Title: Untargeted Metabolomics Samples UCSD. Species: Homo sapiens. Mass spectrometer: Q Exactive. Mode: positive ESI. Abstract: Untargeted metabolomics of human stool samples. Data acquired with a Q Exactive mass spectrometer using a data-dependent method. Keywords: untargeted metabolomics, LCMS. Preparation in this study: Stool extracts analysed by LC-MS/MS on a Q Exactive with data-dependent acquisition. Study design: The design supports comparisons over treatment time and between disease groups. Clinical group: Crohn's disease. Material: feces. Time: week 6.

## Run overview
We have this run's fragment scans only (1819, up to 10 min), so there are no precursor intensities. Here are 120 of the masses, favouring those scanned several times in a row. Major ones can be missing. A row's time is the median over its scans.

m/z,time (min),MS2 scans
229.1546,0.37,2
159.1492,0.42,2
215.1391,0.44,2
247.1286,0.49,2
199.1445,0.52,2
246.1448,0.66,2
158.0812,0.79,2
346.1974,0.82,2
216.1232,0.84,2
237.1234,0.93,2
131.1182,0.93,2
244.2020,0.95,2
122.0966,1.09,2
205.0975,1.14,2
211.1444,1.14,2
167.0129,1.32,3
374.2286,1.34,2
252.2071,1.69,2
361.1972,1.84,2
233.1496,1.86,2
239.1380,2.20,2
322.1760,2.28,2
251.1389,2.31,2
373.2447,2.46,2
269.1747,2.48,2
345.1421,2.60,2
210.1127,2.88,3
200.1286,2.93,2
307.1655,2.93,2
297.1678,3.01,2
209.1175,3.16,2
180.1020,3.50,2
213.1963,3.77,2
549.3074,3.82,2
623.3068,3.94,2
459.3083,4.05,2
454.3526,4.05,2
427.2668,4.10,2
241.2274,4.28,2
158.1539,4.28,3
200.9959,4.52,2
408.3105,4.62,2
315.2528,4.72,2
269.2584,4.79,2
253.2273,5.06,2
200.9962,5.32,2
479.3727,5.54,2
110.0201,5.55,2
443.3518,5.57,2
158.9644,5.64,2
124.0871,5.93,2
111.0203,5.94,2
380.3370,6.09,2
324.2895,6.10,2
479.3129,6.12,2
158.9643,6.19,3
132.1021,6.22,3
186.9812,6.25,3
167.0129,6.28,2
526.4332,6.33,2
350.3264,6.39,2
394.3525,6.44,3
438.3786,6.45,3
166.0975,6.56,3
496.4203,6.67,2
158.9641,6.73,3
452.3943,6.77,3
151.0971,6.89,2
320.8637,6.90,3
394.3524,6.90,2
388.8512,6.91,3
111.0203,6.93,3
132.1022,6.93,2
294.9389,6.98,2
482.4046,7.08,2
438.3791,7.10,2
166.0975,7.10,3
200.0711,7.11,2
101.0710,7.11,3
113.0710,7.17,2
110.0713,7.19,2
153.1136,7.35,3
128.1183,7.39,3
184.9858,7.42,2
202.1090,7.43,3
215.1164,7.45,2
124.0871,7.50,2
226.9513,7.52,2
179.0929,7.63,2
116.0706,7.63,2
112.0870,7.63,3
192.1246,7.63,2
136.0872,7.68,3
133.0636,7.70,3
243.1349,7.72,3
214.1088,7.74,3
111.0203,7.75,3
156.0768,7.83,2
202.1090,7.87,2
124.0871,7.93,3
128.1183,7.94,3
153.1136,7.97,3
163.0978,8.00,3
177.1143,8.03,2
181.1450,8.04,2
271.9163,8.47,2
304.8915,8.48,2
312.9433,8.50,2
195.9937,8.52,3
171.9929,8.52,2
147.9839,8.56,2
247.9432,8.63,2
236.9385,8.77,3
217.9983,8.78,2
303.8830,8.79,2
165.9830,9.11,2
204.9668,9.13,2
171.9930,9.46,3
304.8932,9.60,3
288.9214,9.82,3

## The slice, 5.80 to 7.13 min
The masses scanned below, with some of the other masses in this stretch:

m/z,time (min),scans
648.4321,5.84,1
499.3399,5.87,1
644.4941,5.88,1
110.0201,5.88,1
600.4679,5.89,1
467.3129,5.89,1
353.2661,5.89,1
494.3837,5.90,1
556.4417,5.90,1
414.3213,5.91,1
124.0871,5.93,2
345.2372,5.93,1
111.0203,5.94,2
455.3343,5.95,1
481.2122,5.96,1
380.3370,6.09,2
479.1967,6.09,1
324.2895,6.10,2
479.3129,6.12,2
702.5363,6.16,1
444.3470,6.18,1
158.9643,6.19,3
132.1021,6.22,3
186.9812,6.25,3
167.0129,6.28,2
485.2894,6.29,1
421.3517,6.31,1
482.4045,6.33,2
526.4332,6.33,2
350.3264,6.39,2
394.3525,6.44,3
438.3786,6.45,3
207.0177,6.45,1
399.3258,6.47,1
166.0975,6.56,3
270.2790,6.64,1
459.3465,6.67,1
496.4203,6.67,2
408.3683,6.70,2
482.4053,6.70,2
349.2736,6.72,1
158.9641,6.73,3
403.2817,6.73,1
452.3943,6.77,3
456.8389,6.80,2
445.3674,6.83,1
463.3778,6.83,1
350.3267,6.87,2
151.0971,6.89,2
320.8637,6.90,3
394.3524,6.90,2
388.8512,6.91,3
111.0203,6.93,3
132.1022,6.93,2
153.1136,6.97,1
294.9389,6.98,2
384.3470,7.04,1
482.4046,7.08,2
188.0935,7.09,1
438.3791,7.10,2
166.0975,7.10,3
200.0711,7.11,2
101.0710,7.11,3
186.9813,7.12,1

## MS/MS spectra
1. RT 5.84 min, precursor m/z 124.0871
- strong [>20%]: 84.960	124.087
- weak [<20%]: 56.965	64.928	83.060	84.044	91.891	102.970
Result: Tentative composition C6H10N3+. The call may need more than this one scan.

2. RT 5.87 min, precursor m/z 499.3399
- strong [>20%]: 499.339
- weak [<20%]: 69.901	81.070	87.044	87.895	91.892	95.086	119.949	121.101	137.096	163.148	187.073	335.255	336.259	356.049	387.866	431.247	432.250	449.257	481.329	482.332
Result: Tentative composition C29H48NaO5+.
Peak assignments:
81.070 C6H9+
87.044 C4H7O2+
95.086 C7H11+
121.101 C9H13+
137.096 C9H13O+
163.148 C12H19+
187.073 C10H12NaO2+
335.255 C19H36NaO3+
481.329 C29H46NaO4+ (H2O lost)
499.339 C29H48NaO5+ precursor

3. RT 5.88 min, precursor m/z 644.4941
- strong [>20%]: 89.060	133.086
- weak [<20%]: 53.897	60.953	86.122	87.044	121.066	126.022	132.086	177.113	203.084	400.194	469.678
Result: Ion C32H70NO11+, likely [M+NH4]+ of C32H66O11; structure open. Likely class: Organooxygen compounds.
Possible structures for C32H66O11 [M+NH4]+ (probability):
CCCCCCCCCCCCOCCOCCOCCOCCOCCOCCOCCOCCOCCOCCO (0.37)
CC(C)CC(C)CC(CC(C)C)OCCOCCOCCOCCOCCOCCOCCOCCOCCOCCO (0.06)
CCCCCCCCCCC(C)OCCOCCOCCOCCOCCOCCOCCOCCOCCOCCO (in silico) (0.04)
none of these (0.53)
Peak assignments:
87.044 C4H7O2+
89.060 C4H9O2+
133.086 C6H13O3+
177.113 C8H17O4+

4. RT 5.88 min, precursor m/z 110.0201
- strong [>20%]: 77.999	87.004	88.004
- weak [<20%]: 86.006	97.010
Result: Reads as inorganic or metal-containing ion.

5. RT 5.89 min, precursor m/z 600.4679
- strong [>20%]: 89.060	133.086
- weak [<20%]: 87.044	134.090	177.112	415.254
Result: [M+NH4]+ of C30H62O10; probably Polidocanol, CCCCCCCCCCCCOCCOCCOCCOCCOCCOCCOCCOCCOCCO or a near isomer. Likely class: Organooxygen compounds.
Peak assignments:
87.044 C4H7O2+
89.060 C4H9O2+
133.086 C6H13O3+
177.112 C8H17O4+
415.254 C18H39O10+

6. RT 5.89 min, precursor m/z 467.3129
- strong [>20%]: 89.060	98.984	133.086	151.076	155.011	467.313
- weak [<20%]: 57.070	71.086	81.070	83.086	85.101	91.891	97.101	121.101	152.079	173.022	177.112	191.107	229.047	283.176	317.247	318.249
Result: Tentative composition C28H44NaO4+. A better scan would help confirm this.
Peak assignments:
57.070 C4H9+
71.086 C5H11+
81.070 C6H9+
83.086 C6H11+
85.101 C6H13+
97.101 C7H13+
121.101 C9H13+
151.076 C9H11O2+
173.022 C8H6NaO3+
191.107 C12H15O2+
229.047 C11H10NaO4+
317.247 C21H33O2+
467.313 C28H44NaO4+ precursor

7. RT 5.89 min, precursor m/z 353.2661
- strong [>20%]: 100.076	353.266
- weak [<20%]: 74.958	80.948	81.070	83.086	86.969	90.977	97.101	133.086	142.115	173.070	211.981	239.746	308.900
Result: Composition C19H38NaO4+; not identified further. This ion alone may not settle the call.

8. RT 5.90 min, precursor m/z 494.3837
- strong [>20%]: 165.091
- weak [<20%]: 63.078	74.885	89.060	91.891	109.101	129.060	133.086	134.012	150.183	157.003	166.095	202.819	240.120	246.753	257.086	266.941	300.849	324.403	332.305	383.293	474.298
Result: Tentative composition C29H52NO5+.
Peak assignments:
109.101 C8H13+
165.091 C10H13O2+
383.293 C26H39O2+

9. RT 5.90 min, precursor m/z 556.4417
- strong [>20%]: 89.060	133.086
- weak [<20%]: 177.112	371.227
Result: [M+NH4]+ of C28H58O9; probably Octaethylene glycol monododecyl ether, CCCCCCCCCCCCOCCOCCOCCOCCOCCOCCOCCOCCO or a near isomer. Likely class: Organooxygen compounds.
Peak assignments:
89.060 C4H9O2+
133.086 C6H13O3+
177.112 C8H17O4+
371.227 C16H35O9+

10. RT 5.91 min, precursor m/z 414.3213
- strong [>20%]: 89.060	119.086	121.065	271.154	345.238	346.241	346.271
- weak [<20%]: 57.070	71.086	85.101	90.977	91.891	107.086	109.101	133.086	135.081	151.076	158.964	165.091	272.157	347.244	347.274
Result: Ion C23H44NO5+, likely [M+NH4]+ of C23H40O5; structure open.
Possible structures for C23H40O5 [M+NH4]+ (probability):
nonoxynol 4, CCCCCCCCCc1ccc(OCCOCCOCCOCCO)cc1 (0.06)
CCCCCCC(C)(C)c1ccc(OCCOCCOCCOCCO)cc1 (0.04)
none of these (0.90)
Peak assignments:
57.070 C4H9+
71.086 C5H11+
85.101 C6H13+
107.086 C8H11+
109.101 C8H13+
119.086 C9H11+
121.065 C8H9O+
135.081 C9H11O+
151.076 C9H11O2+
165.091 C10H13O2+
271.154 C14H23O5+

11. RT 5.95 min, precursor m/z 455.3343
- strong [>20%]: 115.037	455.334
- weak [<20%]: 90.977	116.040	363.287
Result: Ion C24H48NaO6+, likely [M+Na]+ of C24H48O6; structure open.
Peak assignments:
115.037 C3H8NaO3+
363.287 C21H40NaO3+ (C3H8O3 lost)
455.334 C24H48NaO6+ precursor

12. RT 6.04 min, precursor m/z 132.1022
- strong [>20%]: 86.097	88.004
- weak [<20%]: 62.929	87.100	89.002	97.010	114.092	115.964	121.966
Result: Ion C6H14NO2+, likely [M+H]+ of C6H13NO2; structure open.
Possible structures for C6H13NO2 [M+H]+ (probability):
Leucine, CC(C)CC(N)C(=O)O (0.13)
Isoleucine, CCC(C)C(N)C(=O)O (0.06)
Norleucine, CCCCC(N)C(=O)O (0.04)
none of these (0.77)
Peak assignments:
86.097 C5H12N+ (CH2O2 lost)
114.092 C6H12NO+ (H2O lost)

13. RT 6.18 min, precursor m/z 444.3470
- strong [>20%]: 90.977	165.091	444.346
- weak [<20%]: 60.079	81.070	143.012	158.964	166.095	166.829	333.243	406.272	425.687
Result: Tentative composition C28H46NO3+.
Peak assignments:
81.070 C6H9+
165.091 C10H13O2+
333.243 C21H33O3+
444.346 C28H46NO3+ precursor

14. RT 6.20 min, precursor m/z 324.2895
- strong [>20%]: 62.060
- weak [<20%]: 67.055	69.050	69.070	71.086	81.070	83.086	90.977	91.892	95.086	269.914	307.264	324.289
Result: NAE 18:2, C20H37NO2, [M+H]+; N-acylethanolamine by its class-specific fragments.
Peak assignments:
62.060 C2H8NO+
67.055 C5H7+
69.070 C5H9+
71.086 C5H11+
81.070 C6H9+
83.086 C6H11+
95.086 C7H11+
307.264 C20H35O2+ (NH3 lost)
324.289 C20H38NO2+ precursor

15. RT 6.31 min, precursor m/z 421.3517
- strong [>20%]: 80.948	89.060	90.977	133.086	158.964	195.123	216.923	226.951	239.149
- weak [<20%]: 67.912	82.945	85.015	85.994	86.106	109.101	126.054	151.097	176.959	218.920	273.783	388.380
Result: Ion C23H49O6+, likely [M+H]+ of C23H48O6; structure open. Likely class: Organooxygen compounds.
Possible structures for C23H48O6 [M+H]+ (probability):
2-[2-[2-[2-(2-tridecoxyethoxy)ethoxy]ethoxy]ethoxy]ethanol, CCCCCCCCCCCCCOCCOCCOCCOCCOCCO (0.30)
none of these (0.70)
Peak assignments:
109.101 C8H13+
151.097 C6H15O4+
195.123 C8H19O5+
239.149 C10H23O6+

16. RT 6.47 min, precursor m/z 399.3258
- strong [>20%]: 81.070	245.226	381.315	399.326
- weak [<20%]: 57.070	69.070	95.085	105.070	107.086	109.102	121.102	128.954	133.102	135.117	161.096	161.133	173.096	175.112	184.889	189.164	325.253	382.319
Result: Composition C27H43O2+; not identified further. Likely class: Steroids and steroid derivatives.
Peak assignments:
57.070 C4H9+
69.070 C5H9+
81.070 C6H9+
95.085 C7H11+
105.070 C8H9+
107.086 C8H11+
109.102 C8H13+
121.102 C9H13+
133.102 C10H13+
135.117 C10H15+
161.096 C11H13O+
161.133 C12H17+
173.096 C12H13O+
175.112 C12H15O+
189.164 C14H21+
245.226 C18H29+
325.253 C23H33O+ (C4H10O lost)
381.315 C27H41O+ (H2O lost)
399.326 C27H43O2+ precursor

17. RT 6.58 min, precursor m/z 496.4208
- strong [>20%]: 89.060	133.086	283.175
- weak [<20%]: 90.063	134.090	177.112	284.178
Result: Ion C26H58NO7+, likely [M+NH4]+ of C26H54O7; structure open. Likely class: Organooxygen compounds.
Peak assignments:
283.175 C12H27O7+

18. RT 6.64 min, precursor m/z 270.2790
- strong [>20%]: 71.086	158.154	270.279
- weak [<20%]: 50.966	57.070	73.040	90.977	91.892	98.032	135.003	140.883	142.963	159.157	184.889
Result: Ion C17H36NO+, likely [M+H]+ of C17H35NO; structure open.
Possible structures for C17H35NO [M+H]+ (probability):
N-octylnonanamide, CCCCCCCCNC(=O)CCCCCCCC (0.14)
N,N-bis(2-ethylhexyl)formamide, CCCCC(CC)CN(C=O)CC(CC)CCCC (0.12)
N,N-dioctylformamide, CCCCCCCCN(C=O)CCCCCCCC (0.04)
7-methyl-N-octyloctanamide, CCCCCCCCNC(=O)CCCCCC(C)C (0.04)
none of these (0.66)
Peak assignments:
57.070 C4H9+
71.086 C5H11+
158.154 C9H20NO+
270.279 C17H36NO+ precursor

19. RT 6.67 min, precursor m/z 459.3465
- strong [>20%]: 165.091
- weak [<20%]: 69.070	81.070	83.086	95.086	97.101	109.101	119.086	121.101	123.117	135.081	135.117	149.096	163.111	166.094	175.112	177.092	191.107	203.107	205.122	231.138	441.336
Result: Composition C29H47O4+; not identified further.
Peak assignments:
69.070 C5H9+
81.070 C6H9+
83.086 C6H11+
95.086 C7H11+
97.101 C7H13+
109.101 C8H13+
119.086 C9H11+
121.101 C9H13+
123.117 C9H15+
135.081 C9H11O+
135.117 C10H15+
149.096 C10H13O+
163.111 C11H15O+
165.091 C10H13O2+
175.112 C12H15O+
177.092 C11H13O2+
191.107 C12H15O2+
203.107 C13H15O2+
205.122 C13H17O2+
231.138 C15H19O2+
441.336 C29H45O3+ (H2O lost)

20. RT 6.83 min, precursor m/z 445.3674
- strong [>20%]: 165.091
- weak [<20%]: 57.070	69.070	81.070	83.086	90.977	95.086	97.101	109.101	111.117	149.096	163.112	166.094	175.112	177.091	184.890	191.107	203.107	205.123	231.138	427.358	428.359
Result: Ion C29H49O3+, likely [M+H]+ of C29H48O3; structure open. Likely class: Prenol lipids.
Possible structures for C29H48O3 [M+H]+ (probability):
Cc1c(C)c2c(c(C)c1O)CC(=O)C(C)(CCCC(C)CCCC(C)CCCC(C)C)O2 (0.17)
Cc1c(C)c2c(c(C)c1O)CCC(C)(CCCC(C)CCCC(C)CCCC1(C)CO1)O2 (in silico) (0.06)
none of these (0.77)
Peak assignments:
57.070 C4H9+
69.070 C5H9+
81.070 C6H9+
83.086 C6H11+
95.086 C7H11+
97.101 C7H13+
109.101 C8H13+
111.117 C8H15+
149.096 C10H13O+
163.112 C11H15O+
165.091 C10H13O2+
175.112 C12H15O+
177.091 C11H13O2+
191.107 C12H15O2+
203.107 C13H15O2+
205.123 C13H17O2+
231.138 C15H19O2+
427.358 C29H47O2+ (H2O lost)

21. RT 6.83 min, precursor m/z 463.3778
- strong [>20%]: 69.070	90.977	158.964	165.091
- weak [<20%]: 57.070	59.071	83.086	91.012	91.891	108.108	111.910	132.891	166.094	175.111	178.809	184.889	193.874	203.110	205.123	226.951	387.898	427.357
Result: Tentatively Cc1c(C)c2c(c(C)c1O)CCC(C)(CCCC(C)CCCC(C)(O)CCCC(C)(C)O)O2 or a related isomer (C29H50O4, [M+H]+). Likely class: Prenol lipids.
Possible structures for C29H50O4 [M+H]+ (probability):
Cc1c(C)c2c(c(C)c1O)CCC(C)(CCCC(C)CCCC(C)(O)CCCC(C)(C)O)O2 (0.34)
CC1=C(C)C(=O)C(CCC(C)(O)CCCC(C)CCCC(C)CCCC(C)CO)=C(C)C1=O (0.06)
Cc1c(C)c2c(c(C)c1O)CCC(C)(CCCC(C)CC(O)CC(C)CCCC(C)(C)O)O2 (0.06)
none of these (0.54)
Peak assignments:
57.070 C4H9+
69.070 C5H9+
83.086 C6H11+
165.091 C10H13O2+
175.111 C12H15O+
205.123 C13H17O2+
427.357 C29H47O2+ (2 H2O lost)

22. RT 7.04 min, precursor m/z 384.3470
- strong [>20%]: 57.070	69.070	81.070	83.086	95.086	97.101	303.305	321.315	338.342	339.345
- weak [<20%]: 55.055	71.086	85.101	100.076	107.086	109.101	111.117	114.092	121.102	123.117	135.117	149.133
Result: Ion C23H46NO3+, likely [M+H]+ of C23H45NO3; structure open.
Possible structures for C23H45NO3 [M+H]+ (probability):
23-amino-23-oxotricosanoic acid, NC(=O)CCCCCCCCCCCCCCCCCCCCCC(=O)O (0.14)
none of these (0.86)
Peak assignments:
55.055 C4H7+
57.070 C4H9+
69.070 C5H9+
71.086 C5H11+
81.070 C6H9+
83.086 C6H11+
85.101 C6H13+
95.086 C7H11+
97.101 C7H13+
100.076 C5H10NO+
107.086 C8H11+
109.101 C8H13+
111.117 C8H15+
114.092 C6H12NO+
121.102 C9H13+
123.117 C9H15+
135.117 C10H15+
149.133 C11H17+
303.305 C22H39+
321.315 C22H41O+ (CH5NO2 lost)
338.342 C22H44NO+ (CH2O2 lost)

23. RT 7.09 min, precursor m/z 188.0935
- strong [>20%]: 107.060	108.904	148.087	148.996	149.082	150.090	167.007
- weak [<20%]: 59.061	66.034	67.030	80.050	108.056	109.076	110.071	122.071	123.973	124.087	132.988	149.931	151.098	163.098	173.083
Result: Ranked ion formulas (unconfirmed): C9H10N5+ 0.56. If C9H10N5+: assigned ions: 149.082 C7H9N4+, 148.087 C8H10N3+, 122.071 C6H8N3+, 110.071 C5H8N3+, 108.056 C5H6N3+, 107.060 C6H7N2+, 80.050 C5H6N+, 67.030 C3H3N2+, 66.034 C4H4N+. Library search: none.

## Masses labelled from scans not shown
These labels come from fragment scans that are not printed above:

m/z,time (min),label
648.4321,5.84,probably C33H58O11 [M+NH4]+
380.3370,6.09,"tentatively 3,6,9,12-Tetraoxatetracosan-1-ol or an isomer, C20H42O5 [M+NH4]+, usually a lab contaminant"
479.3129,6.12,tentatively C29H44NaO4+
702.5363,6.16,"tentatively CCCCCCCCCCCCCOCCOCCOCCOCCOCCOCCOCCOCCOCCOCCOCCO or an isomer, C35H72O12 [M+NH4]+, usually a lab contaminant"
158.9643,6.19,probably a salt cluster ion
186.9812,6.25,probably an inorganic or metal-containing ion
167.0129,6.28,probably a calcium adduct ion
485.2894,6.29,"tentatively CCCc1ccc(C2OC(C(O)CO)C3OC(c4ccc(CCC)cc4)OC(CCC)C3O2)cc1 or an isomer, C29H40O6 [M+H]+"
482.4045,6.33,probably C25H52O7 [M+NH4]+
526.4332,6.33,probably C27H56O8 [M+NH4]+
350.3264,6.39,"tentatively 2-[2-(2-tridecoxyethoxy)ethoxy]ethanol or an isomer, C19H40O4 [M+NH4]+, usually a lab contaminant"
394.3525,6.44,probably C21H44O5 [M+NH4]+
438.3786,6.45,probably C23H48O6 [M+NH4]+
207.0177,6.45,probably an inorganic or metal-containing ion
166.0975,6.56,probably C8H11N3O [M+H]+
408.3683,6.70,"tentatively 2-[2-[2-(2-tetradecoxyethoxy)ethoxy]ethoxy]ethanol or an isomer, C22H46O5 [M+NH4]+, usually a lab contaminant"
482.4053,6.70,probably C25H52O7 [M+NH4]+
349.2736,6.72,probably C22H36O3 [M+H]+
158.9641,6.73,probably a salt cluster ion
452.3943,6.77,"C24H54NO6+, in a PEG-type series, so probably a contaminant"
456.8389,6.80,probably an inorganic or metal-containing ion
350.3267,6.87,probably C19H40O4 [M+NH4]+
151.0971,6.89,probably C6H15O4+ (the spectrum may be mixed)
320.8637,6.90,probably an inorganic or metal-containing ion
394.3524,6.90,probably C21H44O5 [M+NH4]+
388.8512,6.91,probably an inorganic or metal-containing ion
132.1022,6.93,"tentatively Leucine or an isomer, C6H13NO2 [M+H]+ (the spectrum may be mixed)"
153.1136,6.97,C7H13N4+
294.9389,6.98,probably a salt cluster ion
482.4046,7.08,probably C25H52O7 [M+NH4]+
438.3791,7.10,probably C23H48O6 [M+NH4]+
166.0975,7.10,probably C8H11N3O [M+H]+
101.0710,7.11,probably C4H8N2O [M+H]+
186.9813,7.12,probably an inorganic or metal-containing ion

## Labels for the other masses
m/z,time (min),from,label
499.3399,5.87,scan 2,tentatively C29H48NaO5+
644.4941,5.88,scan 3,"probably C32H66O11 [M+NH4]+, in a PEG-type series, so probably a contaminant"
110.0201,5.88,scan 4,probably an inorganic or metal-containing ion
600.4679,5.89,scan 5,"likely Polidocanol or an isomer, C30H62O10 [M+NH4]+, usually a lab contaminant"
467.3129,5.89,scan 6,tentatively C28H44NaO4+
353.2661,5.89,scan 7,probably C19H38NaO4+
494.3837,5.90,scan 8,tentatively C29H52NO5+
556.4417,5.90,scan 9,"likely Octaethylene glycol monododecyl ether or an isomer, C28H58O9 [M+NH4]+, usually a lab contaminant"
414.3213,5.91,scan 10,probably C23H40O5 [M+NH4]+
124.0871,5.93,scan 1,tentatively C6H10N3+
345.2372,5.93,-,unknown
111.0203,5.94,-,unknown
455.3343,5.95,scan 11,probably C24H48O6 [M+Na]+
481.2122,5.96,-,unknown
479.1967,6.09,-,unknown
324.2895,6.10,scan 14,"NAE 18:2, C20H37NO2 [M+H]+"
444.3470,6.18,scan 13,tentatively C28H46NO3+
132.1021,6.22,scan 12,probably C6H13NO2 [M+H]+
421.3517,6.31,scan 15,probably C23H48O6 [M+H]+
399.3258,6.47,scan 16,C27H43O2+
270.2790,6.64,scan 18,probably C17H35NO [M+H]+
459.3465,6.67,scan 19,C29H47O4+
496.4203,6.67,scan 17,"probably C26H54O7 [M+NH4]+, in a PEG-type series, so probably a contaminant"
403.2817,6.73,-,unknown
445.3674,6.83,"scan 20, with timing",probably [M+H-H2O]+ of the molecule that gives 463.3778 (C29H50O4)
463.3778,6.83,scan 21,"tentatively Cc1c(C)c2c(c(C)c1O)CCC(C)(CCCC(C)CCCC(C)(O)CCCC(C)(C)O)O2 or an isomer, C29H50O4 [M+H]+"
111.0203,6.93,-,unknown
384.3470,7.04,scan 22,probably C23H45NO3 [M+H]+
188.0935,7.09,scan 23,unknown
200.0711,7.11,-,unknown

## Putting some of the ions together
- At 6.83 min, 2 masses probably come from one molecule, tentatively Cc1c(C)c2c(c(C)c1O)CCC(C)(CCCC(C)CCCC(C)(O)CCCC(C)(C)O)O2 or an isomer (C29H50O4): 463.3778 [M+H]+ and 445.3674 [M+H-H2O]+.